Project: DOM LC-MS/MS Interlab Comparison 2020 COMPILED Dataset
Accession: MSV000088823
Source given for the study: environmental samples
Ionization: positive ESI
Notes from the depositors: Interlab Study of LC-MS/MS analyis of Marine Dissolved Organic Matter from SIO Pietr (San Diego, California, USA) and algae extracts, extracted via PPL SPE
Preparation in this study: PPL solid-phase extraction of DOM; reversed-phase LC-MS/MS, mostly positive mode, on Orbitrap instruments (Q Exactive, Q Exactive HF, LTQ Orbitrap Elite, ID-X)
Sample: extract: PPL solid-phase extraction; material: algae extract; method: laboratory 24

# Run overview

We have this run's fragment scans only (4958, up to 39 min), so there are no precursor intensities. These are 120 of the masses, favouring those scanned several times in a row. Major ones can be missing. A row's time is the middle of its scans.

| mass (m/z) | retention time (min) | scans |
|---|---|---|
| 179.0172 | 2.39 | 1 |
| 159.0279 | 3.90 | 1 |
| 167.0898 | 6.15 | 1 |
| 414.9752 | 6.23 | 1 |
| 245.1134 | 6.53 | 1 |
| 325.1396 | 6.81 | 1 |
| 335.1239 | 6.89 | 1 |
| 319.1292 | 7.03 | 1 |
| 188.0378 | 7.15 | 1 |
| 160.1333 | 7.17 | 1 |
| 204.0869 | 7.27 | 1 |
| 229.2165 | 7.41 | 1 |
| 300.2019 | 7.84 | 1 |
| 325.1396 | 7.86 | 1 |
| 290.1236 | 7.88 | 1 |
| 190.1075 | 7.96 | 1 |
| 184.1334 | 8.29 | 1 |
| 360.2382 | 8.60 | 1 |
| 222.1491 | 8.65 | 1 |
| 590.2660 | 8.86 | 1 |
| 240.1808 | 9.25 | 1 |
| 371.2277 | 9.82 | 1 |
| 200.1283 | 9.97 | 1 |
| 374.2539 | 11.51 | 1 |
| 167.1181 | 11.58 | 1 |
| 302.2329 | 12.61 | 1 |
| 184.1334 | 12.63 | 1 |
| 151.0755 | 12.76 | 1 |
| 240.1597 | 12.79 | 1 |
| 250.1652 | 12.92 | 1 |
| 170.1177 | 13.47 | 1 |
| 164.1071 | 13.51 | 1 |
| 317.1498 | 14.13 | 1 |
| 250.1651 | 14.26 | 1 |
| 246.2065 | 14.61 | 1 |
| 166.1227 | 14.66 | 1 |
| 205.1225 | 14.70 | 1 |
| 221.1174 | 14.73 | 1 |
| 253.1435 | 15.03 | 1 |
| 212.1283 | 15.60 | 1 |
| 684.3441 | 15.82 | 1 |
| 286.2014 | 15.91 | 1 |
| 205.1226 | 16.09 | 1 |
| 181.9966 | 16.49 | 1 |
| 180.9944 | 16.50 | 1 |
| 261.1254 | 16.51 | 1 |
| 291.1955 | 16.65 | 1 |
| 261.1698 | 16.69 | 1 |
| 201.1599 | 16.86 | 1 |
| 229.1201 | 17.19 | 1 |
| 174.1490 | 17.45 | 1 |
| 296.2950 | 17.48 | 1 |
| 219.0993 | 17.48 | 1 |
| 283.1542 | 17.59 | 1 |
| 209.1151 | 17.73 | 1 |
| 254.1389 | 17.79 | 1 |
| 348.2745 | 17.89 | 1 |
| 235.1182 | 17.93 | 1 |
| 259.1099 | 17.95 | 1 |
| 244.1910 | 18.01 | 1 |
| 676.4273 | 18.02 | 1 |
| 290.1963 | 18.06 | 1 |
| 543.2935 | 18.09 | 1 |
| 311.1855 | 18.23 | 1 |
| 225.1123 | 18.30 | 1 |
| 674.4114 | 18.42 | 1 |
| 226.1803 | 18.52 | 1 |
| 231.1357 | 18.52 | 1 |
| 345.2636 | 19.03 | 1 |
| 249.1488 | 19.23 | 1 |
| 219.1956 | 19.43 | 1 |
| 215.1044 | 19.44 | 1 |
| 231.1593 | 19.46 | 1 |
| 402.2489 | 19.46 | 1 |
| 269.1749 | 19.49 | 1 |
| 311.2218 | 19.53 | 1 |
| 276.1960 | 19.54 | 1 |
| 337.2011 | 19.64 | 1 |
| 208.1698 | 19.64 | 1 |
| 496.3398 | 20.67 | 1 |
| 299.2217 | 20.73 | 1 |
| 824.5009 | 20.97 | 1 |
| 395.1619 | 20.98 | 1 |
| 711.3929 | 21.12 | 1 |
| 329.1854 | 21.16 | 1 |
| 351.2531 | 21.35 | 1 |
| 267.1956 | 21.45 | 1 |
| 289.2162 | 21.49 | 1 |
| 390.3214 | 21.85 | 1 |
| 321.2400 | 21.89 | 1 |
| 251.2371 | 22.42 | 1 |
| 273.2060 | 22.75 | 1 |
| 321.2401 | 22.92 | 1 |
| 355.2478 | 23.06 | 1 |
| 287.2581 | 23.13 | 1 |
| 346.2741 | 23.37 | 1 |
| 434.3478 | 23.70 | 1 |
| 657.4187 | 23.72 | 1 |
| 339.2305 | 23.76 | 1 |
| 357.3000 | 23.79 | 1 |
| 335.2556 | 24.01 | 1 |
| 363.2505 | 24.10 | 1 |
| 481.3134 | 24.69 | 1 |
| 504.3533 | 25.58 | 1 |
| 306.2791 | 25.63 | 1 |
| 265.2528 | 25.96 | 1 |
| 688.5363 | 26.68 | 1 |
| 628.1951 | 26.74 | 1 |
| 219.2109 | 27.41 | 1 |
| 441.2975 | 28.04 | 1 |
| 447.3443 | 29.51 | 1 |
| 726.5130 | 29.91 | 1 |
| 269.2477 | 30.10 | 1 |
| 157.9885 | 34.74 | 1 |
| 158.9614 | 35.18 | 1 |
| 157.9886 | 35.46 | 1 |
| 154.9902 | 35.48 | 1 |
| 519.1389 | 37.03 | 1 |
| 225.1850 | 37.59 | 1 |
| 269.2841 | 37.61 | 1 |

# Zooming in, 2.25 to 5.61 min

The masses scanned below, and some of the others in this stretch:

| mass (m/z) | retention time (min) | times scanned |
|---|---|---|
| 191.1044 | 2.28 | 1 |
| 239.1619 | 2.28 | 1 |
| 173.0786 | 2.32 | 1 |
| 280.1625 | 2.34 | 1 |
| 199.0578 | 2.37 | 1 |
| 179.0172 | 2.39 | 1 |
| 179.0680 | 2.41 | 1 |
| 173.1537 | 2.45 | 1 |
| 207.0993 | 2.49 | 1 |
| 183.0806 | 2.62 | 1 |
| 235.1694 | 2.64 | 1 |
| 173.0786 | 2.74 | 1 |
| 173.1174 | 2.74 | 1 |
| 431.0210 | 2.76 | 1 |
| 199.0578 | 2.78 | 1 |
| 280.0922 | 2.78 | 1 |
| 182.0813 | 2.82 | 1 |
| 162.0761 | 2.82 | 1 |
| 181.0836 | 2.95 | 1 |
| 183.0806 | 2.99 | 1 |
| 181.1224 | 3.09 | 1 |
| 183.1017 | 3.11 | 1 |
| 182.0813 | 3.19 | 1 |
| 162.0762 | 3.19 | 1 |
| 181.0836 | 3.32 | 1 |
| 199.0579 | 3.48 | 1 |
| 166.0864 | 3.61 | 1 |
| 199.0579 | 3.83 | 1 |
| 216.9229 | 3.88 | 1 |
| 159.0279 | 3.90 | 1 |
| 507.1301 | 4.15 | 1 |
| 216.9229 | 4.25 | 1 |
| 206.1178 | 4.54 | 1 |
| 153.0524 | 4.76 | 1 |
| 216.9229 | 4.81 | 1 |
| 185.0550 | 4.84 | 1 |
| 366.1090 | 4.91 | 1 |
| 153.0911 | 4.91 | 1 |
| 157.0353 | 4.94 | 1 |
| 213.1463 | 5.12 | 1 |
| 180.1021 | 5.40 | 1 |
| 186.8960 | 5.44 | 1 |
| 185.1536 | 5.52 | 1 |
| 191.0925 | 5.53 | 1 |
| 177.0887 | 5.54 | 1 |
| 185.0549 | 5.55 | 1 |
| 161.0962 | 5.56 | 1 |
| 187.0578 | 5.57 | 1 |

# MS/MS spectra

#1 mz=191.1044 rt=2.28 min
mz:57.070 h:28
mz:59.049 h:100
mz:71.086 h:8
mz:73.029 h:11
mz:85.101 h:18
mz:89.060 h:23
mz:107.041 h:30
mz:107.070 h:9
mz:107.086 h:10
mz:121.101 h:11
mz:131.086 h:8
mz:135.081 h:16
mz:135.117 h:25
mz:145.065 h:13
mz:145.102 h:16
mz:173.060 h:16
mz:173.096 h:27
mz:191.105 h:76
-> Composition C10H16NaO2+; not identified further.
Peak assignments: 57.070 = C4H9+; 59.049 = C3H7O+; 71.086 = C5H11+; 73.029 = C3H5O2+; 85.101 = C6H13+; 107.086 = C8H11+ loss of C2H5NaO2; 131.086 = C10H11+; 135.081 = C9H11O+; 191.105 = C10H16NaO2+ precursor

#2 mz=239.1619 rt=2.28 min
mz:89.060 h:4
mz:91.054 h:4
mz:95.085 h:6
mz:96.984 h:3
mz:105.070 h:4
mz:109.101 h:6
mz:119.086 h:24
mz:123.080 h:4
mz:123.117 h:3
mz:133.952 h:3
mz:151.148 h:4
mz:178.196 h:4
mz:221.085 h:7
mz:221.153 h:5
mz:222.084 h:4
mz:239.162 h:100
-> Composition C12H24NaO3+; not identified further. Another ion of the same compound would help confirm this.
Peak assignments: 91.054 = C7H7+; 95.085 = C7H11+; 105.070 = C8H9+; 109.101 = C8H13+; 119.086 = C9H11+; 123.080 = C8H11O+; 123.117 = C9H15+; 151.148 = C11H19+; 239.162 = C12H24NaO3+ precursor

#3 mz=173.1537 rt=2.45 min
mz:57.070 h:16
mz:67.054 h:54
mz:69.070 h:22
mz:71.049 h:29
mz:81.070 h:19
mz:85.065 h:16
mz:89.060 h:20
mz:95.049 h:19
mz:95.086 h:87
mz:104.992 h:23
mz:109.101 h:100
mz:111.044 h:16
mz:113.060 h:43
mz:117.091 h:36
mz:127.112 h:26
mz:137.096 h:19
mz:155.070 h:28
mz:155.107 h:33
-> Likely formula C10H20O2 ([M+H]+, ion C10H21O2+).
Peak assignments: 57.070 = C4H9+; 67.054 = C5H7+; 69.070 = C5H9+; 71.049 = C4H7O+; 81.070 = C6H9+; 85.065 = C5H9O+ loss of C5H12O; 95.086 = C7H11+; 109.101 = C8H13+; 117.091 = C6H13O2+ loss of C4H8; 127.112 = C8H15O+ loss of C2H6O

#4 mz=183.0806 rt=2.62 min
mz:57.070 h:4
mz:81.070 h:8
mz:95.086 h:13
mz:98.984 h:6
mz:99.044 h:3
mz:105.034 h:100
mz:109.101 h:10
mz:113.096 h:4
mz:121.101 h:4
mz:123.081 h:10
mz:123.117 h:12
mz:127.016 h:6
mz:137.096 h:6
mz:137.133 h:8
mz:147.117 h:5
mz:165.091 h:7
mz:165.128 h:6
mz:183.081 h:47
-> Likely formula C13H10O ([M+H]+, ion C13H11O+).
Peak assignments: 105.034 = C7H5O+ loss of C6H6; 183.081 = C13H11O+ precursor
Ranked candidates for C13H10O [M+H]+: Benzophenone, O=C(c1ccccc1)c1ccccc1 36%; none of these 64%

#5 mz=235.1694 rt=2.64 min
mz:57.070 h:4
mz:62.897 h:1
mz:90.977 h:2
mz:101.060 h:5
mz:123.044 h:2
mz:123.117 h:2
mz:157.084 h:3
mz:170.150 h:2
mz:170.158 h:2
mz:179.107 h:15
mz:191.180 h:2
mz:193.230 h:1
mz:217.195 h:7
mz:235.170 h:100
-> Likely formula C15H22O2 ([M+H]+, ion C15H23O2+).
Peak assignments: 57.070 = C4H9+; 101.060 = C5H9O2+; 123.044 = C7H7O2+; 123.117 = C9H15+; 179.107 = C11H15O2+ loss of C4H8; 191.180 = C14H23+ loss of CO2; 235.170 = C15H23O2+ precursor
Ranked candidates for C15H22O2 [M+H]+: 3,5-Ditert-butyl-4-hydroxybenzaldehyde, CC(C)(C)c1cc(C=O)cc(C(C)(C)C)c1O 36%; 3,5-Di-tert-butylsalicylaldehyde, CC(C)(C)c1cc(C=O)c(O)c(C(C)(C)C)c1 7%; none of these 57%

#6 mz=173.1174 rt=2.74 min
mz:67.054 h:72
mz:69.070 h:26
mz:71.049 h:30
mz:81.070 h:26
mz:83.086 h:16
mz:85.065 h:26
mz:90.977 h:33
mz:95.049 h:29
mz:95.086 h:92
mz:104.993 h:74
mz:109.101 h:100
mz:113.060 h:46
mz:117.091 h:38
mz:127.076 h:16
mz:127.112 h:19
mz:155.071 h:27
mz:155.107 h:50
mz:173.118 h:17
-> Composition C9H17O3+; not identified further.
Peak assignments: 67.054 = C5H7+; 69.070 = C5H9+; 71.049 = C4H7O+; 81.070 = C6H9+ loss of C3H8O3; 83.086 = C6H11+ loss of C3H6O3; 85.065 = C5H9O+ loss of C4H8O2; 95.049 = C6H7O+; 95.086 = C7H11+ loss of C2H6O3; 109.101 = C8H13+ loss of CH2O2 + H2O; 113.060 = C6H9O2+ loss of C3H8O; 117.091 = C6H13O2+ loss of C3H4O; 127.076 = C7H11O2+ loss of C2H6O; 127.112 = C8H15O+ loss of CH2O2; 155.107 = C9H15O2+ loss of H2O; 173.118 = C9H17O3+ precursor

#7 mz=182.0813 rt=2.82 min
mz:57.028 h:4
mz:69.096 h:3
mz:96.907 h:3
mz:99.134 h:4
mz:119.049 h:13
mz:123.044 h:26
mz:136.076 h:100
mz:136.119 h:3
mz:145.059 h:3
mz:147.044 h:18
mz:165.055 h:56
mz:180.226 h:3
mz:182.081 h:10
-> Neutral formula C9H11NO3 ([M+H]+); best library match Tyrosine, SMILES NC(Cc1ccc(O)cc1)C(=O)O.
Peak assignments: 119.049 = C8H7O+ loss of CH5NO2; 123.044 = C7H7O2+ loss of C2H5NO; 136.076 = C8H10NO+ loss of CH2O2; 147.044 = C9H7O2+ loss of H2O + NH3; 165.055 = C9H9O3+ loss of NH3; 182.081 = C9H12NO3+ precursor

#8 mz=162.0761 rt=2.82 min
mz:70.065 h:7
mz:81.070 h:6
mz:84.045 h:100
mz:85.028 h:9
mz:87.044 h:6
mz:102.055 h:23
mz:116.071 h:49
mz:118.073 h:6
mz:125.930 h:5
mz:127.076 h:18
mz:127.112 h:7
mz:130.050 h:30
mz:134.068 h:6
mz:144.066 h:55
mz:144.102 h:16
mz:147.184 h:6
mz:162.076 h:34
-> Likely formula C6H11NO4 ([M+H]+, ion C6H12NO4+).
Peak assignments: 70.065 = C4H8N+ loss of C2H4O4; 84.045 = C4H6NO+ loss of C2H6O3; 85.028 = C4H5O2+ loss of C2H7NO2; 87.044 = C4H7O2+ loss of C2H5NO2; 102.055 = C4H8NO2+ loss of C2H4O2; 116.071 = C5H10NO2+ loss of CH2O2; 130.050 = C5H8NO3+ loss of CH4O; 144.066 = C6H10NO3+ loss of H2O; 162.076 = C6H12NO4+ precursor
Ranked candidates for C6H11NO4 [M+H]+: Glutamic acid gamma methyl ester, COC(=O)CCC(N)C(=O)O 32%; methyl glutamate, COC(=O)C(N)CCC(=O)O 5%; none of these 63%

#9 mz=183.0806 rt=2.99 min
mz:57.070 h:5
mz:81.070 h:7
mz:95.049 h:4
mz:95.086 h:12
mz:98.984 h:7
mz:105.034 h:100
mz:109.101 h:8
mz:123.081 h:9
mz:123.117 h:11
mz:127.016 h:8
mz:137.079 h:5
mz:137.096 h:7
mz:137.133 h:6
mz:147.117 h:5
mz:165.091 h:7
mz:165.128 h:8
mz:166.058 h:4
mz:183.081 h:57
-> Likely formula C13H10O ([M+H]+, ion C13H11O+).
Peak assignments: 95.049 = C6H7O+ loss of C7H4; 105.034 = C7H5O+ loss of C6H6; 183.081 = C13H11O+ precursor
Ranked candidates for C13H10O [M+H]+: Benzophenone, O=C(c1ccccc1)c1ccccc1 36%; none of these 64%

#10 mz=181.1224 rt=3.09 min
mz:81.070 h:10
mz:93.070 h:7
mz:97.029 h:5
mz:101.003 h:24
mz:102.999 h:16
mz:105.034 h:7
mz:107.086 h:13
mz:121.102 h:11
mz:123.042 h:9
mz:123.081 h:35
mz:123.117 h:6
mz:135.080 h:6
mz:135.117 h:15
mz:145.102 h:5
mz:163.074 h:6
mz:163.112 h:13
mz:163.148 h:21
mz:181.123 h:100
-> Composition C11H17O2+; not identified further.
Peak assignments: 81.070 = C6H9+; 93.070 = C7H9+ loss of C4H8O2; 97.029 = C5H5O2+ loss of C6H12; 107.086 = C8H11+ loss of C3H6O2; 123.081 = C8H11O+ loss of C3H6O; 123.117 = C9H15+ loss of C2H2O2; 135.080 = C9H11O+ loss of C2H6O; 135.117 = C10H15+ loss of CH2O2; 145.102 = C11H13+ loss of 2 H2O; 163.112 = C11H15O+ loss of H2O; 181.123 = C11H17O2+ precursor
Ranked candidates for C11H16O2 [M+H]+: Dihydroactinidiolide, CC1(C)CCCC2(C)OC(=O)C=C12 25%; 4-[(Z)-hex-1-enyl]-2-methyl-2H-furan-5-one, CCCCC=CC1=CC(C)OC1=O 11%; 2-cyclohexyl-3-methyl-2H-furan-5-one, CC1=CC(=O)OC1C1CCCCC1 8%; none of these 56%

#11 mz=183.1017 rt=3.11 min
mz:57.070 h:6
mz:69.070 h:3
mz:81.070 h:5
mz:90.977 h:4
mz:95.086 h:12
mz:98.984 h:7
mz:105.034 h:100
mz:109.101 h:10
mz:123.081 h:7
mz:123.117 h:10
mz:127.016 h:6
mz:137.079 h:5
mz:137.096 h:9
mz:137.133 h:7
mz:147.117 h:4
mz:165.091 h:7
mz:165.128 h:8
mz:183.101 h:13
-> Likely formula C10H14O3 ([M+H]+, ion C10H15O3+).
Peak assignments: 57.070 = C4H9+; 81.070 = C6H9+; 95.086 = C7H11+ loss of C3H4O3; 105.034 = C7H5O+; 109.101 = C8H13+ loss of C2H2O3; 123.081 = C8H11O+ loss of C2H4O2; 137.096 = C9H13O+ loss of CH2O2; 165.091 = C10H13O2+ loss of H2O; 183.101 = C10H15O3+ precursor

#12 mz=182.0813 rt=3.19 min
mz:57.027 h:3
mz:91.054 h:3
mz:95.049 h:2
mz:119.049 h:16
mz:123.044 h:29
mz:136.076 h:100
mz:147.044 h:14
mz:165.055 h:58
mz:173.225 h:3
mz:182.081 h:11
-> Putatively Tyrosine (C9H11NO3, [M+H]+): NC(Cc1ccc(O)cc1)C(=O)O. Class: Organic acids and derivatives / Carboxylic acids and derivatives.
Peak assignments: 91.054 = C7H7+ loss of C2H5NO3; 95.049 = C6H7O+ loss of C3H5NO2; 119.049 = C8H7O+ loss of CH5NO2; 123.044 = C7H7O2+ loss of C2H5NO; 136.076 = C8H10NO+ loss of CH2O2; 147.044 = C9H7O2+ loss of H2O + NH3; 165.055 = C9H9O3+ loss of NH3; 182.081 = C9H12NO3+ precursor

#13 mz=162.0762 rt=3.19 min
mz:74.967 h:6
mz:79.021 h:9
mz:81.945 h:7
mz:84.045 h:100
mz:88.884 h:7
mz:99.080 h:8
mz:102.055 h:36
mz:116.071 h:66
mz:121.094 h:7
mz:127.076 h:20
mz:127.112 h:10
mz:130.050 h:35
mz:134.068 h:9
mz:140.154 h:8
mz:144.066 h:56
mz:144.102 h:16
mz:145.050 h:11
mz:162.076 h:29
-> Likely formula C6H11NO4 ([M+H]+, ion C6H12NO4+).
Peak assignments: 84.045 = C4H6NO+ loss of C2H6O3; 102.055 = C4H8NO2+ loss of C2H4O2; 116.071 = C5H10NO2+ loss of CH2O2; 130.050 = C5H8NO3+ loss of CH4O; 144.066 = C6H10NO3+ loss of H2O; 145.050 = C6H9O4+ loss of NH3; 162.076 = C6H12NO4+ precursor
Ranked candidates for C6H11NO4 [M+H]+: Glutamic acid gamma methyl ester, COC(=O)CCC(N)C(=O)O 32%; methyl glutamate, COC(=O)C(N)CCC(=O)O 5%; none of these 63%

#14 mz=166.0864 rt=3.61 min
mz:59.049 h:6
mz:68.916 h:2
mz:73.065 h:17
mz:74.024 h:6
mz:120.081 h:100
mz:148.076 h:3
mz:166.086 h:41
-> Likely formula C9H11NO2 ([M+H]+, ion C9H12NO2+).
Peak assignments: 59.049 = C3H7O+; 73.065 = C4H9O+ loss of C5H3NO; 74.024 = C2H4NO2+ loss of C7H8; 120.081 = C8H10N+ loss of CH2O2; 166.086 = C9H12NO2+ precursor
Ranked candidates for C9H11NO2 [M+H]+: Phenylalanine, NC(Cc1ccccc1)C(=O)O 15%; none of these 85%

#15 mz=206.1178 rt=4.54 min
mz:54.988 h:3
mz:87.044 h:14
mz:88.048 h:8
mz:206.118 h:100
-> Composition C12H16NO2+; not identified further.
Peak assignments: 87.044 = C4H7O2+; 206.118 = C12H16NO2+ precursor

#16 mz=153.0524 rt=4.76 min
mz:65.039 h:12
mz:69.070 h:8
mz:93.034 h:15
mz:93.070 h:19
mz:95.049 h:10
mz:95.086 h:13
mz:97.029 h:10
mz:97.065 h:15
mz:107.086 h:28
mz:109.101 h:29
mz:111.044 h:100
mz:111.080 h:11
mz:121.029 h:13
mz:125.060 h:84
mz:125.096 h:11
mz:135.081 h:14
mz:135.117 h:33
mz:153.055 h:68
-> Composition C8H9O3+; not identified further.
Peak assignments: 65.039 = C5H5+ loss of C3H4O3; 69.070 = C5H9+ loss of C3O3; 93.034 = C6H5O+ loss of C2H4O2; 95.049 = C6H7O+ loss of C2H2O2; 97.029 = C5H5O2+ loss of C3H4O; 97.065 = C6H9O+ loss of C2O2; 111.044 = C6H7O2+ loss of C2H2O; 121.029 = C7H5O2+ loss of CH4O; 125.060 = C7H9O2+ loss of CO; 153.055 = C8H9O3+ precursor

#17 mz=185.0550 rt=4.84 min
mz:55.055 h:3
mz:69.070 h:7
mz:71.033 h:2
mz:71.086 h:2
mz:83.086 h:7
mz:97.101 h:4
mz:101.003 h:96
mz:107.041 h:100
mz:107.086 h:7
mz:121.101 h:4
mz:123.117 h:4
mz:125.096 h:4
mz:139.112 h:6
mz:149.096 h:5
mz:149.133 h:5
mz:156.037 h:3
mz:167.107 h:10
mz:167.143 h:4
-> No confident formula. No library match.

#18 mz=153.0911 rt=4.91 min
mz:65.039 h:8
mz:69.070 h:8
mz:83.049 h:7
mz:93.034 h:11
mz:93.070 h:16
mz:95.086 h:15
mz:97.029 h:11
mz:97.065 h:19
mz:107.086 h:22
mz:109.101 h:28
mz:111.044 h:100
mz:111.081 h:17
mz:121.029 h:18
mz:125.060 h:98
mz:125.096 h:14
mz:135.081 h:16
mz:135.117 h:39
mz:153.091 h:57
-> Composition C9H13O2+; not identified further.
Peak assignments: 65.039 = C5H5+ loss of C4H8O2; 69.070 = C5H9+ loss of C4H4O2; 83.049 = C5H7O+ loss of C4H6O; 93.034 = C6H5O+ loss of C3H8O; 93.070 = C7H9+ loss of C2H4O2; 95.086 = C7H11+ loss of C2H2O2; 97.029 = C5H5O2+ loss of C4H8; 97.065 = C6H9O+ loss of C3H4O; 107.086 = C8H11+ loss of CH2O2; 109.101 = C8H13+ loss of CO2; 111.044 = C6H7O2+ loss of C3H6; 111.081 = C7H11O+ loss of C2H2O; 125.060 = C7H9O2+ loss of C2H4; 125.096 = C8H13O+ loss of CO; 135.081 = C9H11O+ loss of H2O; 153.091 = C9H13O2+ precursor

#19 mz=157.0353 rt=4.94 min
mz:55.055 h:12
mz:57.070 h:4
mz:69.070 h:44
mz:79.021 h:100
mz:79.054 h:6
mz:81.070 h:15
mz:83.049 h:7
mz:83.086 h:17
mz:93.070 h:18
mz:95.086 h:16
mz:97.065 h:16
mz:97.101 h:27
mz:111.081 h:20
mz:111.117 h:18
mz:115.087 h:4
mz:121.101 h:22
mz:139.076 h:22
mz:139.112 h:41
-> Tentative composition C4H13O2S2+. Much of the strong signal is not assigned to this ion.

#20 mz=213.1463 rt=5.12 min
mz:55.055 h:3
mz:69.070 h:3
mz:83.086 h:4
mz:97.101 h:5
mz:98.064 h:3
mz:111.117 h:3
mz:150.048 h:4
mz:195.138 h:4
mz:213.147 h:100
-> Likely formula C10H22O3 ([M+Na]+, ion C10H22NaO3+). Class: Organooxygen compounds. Another ion of the same compound would help confirm this.
Peak assignments: 55.055 = C4H7+; 69.070 = C5H9+; 83.086 = C6H11+; 97.101 = C7H13+; 111.117 = C8H15+; 213.147 = C10H22NaO3+ precursor

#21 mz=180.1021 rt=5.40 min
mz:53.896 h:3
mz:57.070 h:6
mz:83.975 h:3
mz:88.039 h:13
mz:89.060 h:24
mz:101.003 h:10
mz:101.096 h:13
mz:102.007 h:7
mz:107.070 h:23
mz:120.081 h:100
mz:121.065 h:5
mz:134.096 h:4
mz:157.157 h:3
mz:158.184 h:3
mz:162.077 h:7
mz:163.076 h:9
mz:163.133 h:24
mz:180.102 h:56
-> Tentatively Methyl l-phenylalaninate, COC(=O)C(N)Cc1ccccc1 or a related isomer (C10H13NO2, [M+H]+).
Peak assignments: 57.070 = C4H9+; 88.039 = C3H6NO2+ loss of C7H8; 120.081 = C8H10N+ loss of C2H4O2; 121.065 = C8H9O+ loss of C2H5NO; 134.096 = C9H12N+ loss of CH2O2; 163.076 = C10H11O2+ loss of NH3; 180.102 = C10H14NO2+ precursor
Ranked candidates for C10H13NO2 [M+H]+: Methyl l-phenylalaninate, COC(=O)C(N)Cc1ccccc1 36%; none of these 64%

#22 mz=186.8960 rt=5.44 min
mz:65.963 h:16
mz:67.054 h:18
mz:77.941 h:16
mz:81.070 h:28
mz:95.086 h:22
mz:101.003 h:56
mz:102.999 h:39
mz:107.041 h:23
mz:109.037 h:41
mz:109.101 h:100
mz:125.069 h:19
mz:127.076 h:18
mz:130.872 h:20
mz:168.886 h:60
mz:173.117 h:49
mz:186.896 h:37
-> Mass differences fit H2O to 168.886. No confident formula. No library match.

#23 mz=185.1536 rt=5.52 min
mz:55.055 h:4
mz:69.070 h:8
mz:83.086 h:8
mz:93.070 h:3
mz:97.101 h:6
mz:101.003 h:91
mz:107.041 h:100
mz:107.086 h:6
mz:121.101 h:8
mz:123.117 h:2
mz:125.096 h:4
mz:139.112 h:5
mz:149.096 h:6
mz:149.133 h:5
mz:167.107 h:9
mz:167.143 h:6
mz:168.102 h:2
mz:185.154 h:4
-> Likely formula C11H20O2 ([M+H]+, ion C11H21O2+).

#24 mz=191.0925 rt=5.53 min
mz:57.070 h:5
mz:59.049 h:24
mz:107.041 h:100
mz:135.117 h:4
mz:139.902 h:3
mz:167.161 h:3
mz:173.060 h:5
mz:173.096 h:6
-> Mass differences fit C5H8O4 to 59.049. Fragments with one fitting formula: 59.049 C3H7O+, 57.070 C4H9+. No confident formula. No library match.

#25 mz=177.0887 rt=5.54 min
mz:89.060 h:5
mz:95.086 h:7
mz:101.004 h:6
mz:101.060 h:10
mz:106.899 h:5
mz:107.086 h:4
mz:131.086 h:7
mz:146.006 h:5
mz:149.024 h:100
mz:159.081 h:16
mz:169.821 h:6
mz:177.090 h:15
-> Composition C9H14NaO2+; not identified further. Another ion of the same compound would help confirm this. Much of the strong signal is not assigned to this ion.

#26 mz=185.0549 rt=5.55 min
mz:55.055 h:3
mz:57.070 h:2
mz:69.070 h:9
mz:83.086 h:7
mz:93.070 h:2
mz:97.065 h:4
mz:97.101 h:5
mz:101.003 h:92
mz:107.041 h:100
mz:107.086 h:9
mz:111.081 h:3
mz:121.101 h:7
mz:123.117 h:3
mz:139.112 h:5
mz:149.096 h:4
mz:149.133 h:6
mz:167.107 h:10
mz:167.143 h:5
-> No confident formula. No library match.

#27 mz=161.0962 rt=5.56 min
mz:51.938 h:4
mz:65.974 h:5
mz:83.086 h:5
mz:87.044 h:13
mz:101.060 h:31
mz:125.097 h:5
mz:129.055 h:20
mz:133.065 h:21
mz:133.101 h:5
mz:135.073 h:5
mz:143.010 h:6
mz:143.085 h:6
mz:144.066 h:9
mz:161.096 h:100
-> Tentative composition C11H13O+. May be an in-source fragment.

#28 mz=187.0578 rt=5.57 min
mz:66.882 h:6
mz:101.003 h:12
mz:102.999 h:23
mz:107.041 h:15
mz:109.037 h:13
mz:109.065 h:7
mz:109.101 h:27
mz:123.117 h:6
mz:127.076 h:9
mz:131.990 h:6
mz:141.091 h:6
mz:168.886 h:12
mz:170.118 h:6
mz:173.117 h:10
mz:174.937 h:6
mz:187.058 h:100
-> Tentative composition C6H12NaO5+. Another ion of the same compound would help confirm this.

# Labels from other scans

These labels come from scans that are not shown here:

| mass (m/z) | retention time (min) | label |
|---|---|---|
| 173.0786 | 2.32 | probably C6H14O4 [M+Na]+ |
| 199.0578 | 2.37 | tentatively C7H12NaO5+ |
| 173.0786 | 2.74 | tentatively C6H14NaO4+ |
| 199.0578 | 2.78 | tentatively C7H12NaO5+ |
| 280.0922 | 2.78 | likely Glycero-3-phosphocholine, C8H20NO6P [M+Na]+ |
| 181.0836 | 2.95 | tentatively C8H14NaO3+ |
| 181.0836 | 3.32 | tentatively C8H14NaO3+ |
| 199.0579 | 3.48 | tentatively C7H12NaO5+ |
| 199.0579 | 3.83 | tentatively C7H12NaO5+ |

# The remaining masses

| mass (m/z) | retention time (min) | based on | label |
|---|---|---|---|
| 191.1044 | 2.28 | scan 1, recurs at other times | C10H16NaO2+ (perhaps background, or a peak's tail) |
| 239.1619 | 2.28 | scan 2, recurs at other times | probably C12H24NaO3+ (perhaps background, or a peak's tail) |
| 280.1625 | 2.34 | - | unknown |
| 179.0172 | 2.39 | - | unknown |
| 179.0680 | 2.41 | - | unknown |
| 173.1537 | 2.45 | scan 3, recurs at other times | probably C10H20O2 [M+H]+ (perhaps background, or a peak's tail) |
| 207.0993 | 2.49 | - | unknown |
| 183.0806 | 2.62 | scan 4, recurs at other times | probably C13H10O [M+H]+ (perhaps background, or a peak's tail) |
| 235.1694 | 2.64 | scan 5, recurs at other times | probably C15H22O2 [M+H]+ (perhaps background, or a peak's tail) |
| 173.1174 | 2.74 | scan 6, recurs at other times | C9H17O3+ (perhaps background, or a peak's tail) |
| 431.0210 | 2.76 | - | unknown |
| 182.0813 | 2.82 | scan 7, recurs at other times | putatively Tyrosine, C9H11NO3 [M+H]+ (perhaps background, or a peak's tail) |
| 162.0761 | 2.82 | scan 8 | probably C6H11NO4 [M+H]+ |
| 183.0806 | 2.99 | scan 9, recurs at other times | probably C13H10O [M+H]+ (perhaps background, or a peak's tail) |
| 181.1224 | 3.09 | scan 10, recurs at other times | C11H17O2+ (perhaps background, or a peak's tail) |
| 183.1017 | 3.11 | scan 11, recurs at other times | probably C10H14O3 [M+H]+ (perhaps background, or a peak's tail) |
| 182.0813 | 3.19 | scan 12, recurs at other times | putatively Tyrosine, C9H11NO3 [M+H]+ (perhaps background, or a peak's tail) |
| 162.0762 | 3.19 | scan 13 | probably C6H11NO4 [M+H]+ |
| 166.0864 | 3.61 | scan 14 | probably C9H11NO2 [M+H]+ |
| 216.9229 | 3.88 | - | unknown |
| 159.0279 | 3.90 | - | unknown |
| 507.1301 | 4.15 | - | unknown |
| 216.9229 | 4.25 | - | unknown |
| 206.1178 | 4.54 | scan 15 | C12H16NO2+ |
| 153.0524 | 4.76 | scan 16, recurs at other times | C8H9O3+ (perhaps background, or a peak's tail) |
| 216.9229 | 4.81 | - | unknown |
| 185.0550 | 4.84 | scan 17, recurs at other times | unknown (perhaps background, or a peak's tail) |
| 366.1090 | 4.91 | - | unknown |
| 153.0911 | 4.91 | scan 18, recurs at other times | C9H13O2+ (perhaps background, or a peak's tail) |
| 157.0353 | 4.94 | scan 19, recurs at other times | tentatively C4H13O2S2+ (the spectrum may be mixed) (perhaps background, or a peak's tail) |
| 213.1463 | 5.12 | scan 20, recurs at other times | probably C10H22O3 [M+Na]+ (perhaps background, or a peak's tail) |
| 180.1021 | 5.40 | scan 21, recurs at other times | tentatively Methyl l-phenylalaninate or an isomer, C10H13NO2 [M+H]+ (perhaps background, or a peak's tail) |
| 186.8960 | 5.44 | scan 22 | unknown |
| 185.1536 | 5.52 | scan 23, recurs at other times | probably C11H20O2 [M+H]+ (perhaps background, or a peak's tail) |
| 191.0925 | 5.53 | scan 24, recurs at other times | unknown (perhaps background, or a peak's tail) |
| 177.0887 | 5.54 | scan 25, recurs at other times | probably C9H14NaO2+ (the spectrum may be mixed) (perhaps background, or a peak's tail) |
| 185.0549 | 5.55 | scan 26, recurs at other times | unknown (perhaps background, or a peak's tail) |
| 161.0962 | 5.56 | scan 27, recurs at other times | tentatively C11H13O+ (perhaps background, or a peak's tail) |
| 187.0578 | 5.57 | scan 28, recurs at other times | tentatively C6H12NaO5+ (perhaps background, or a peak's tail) |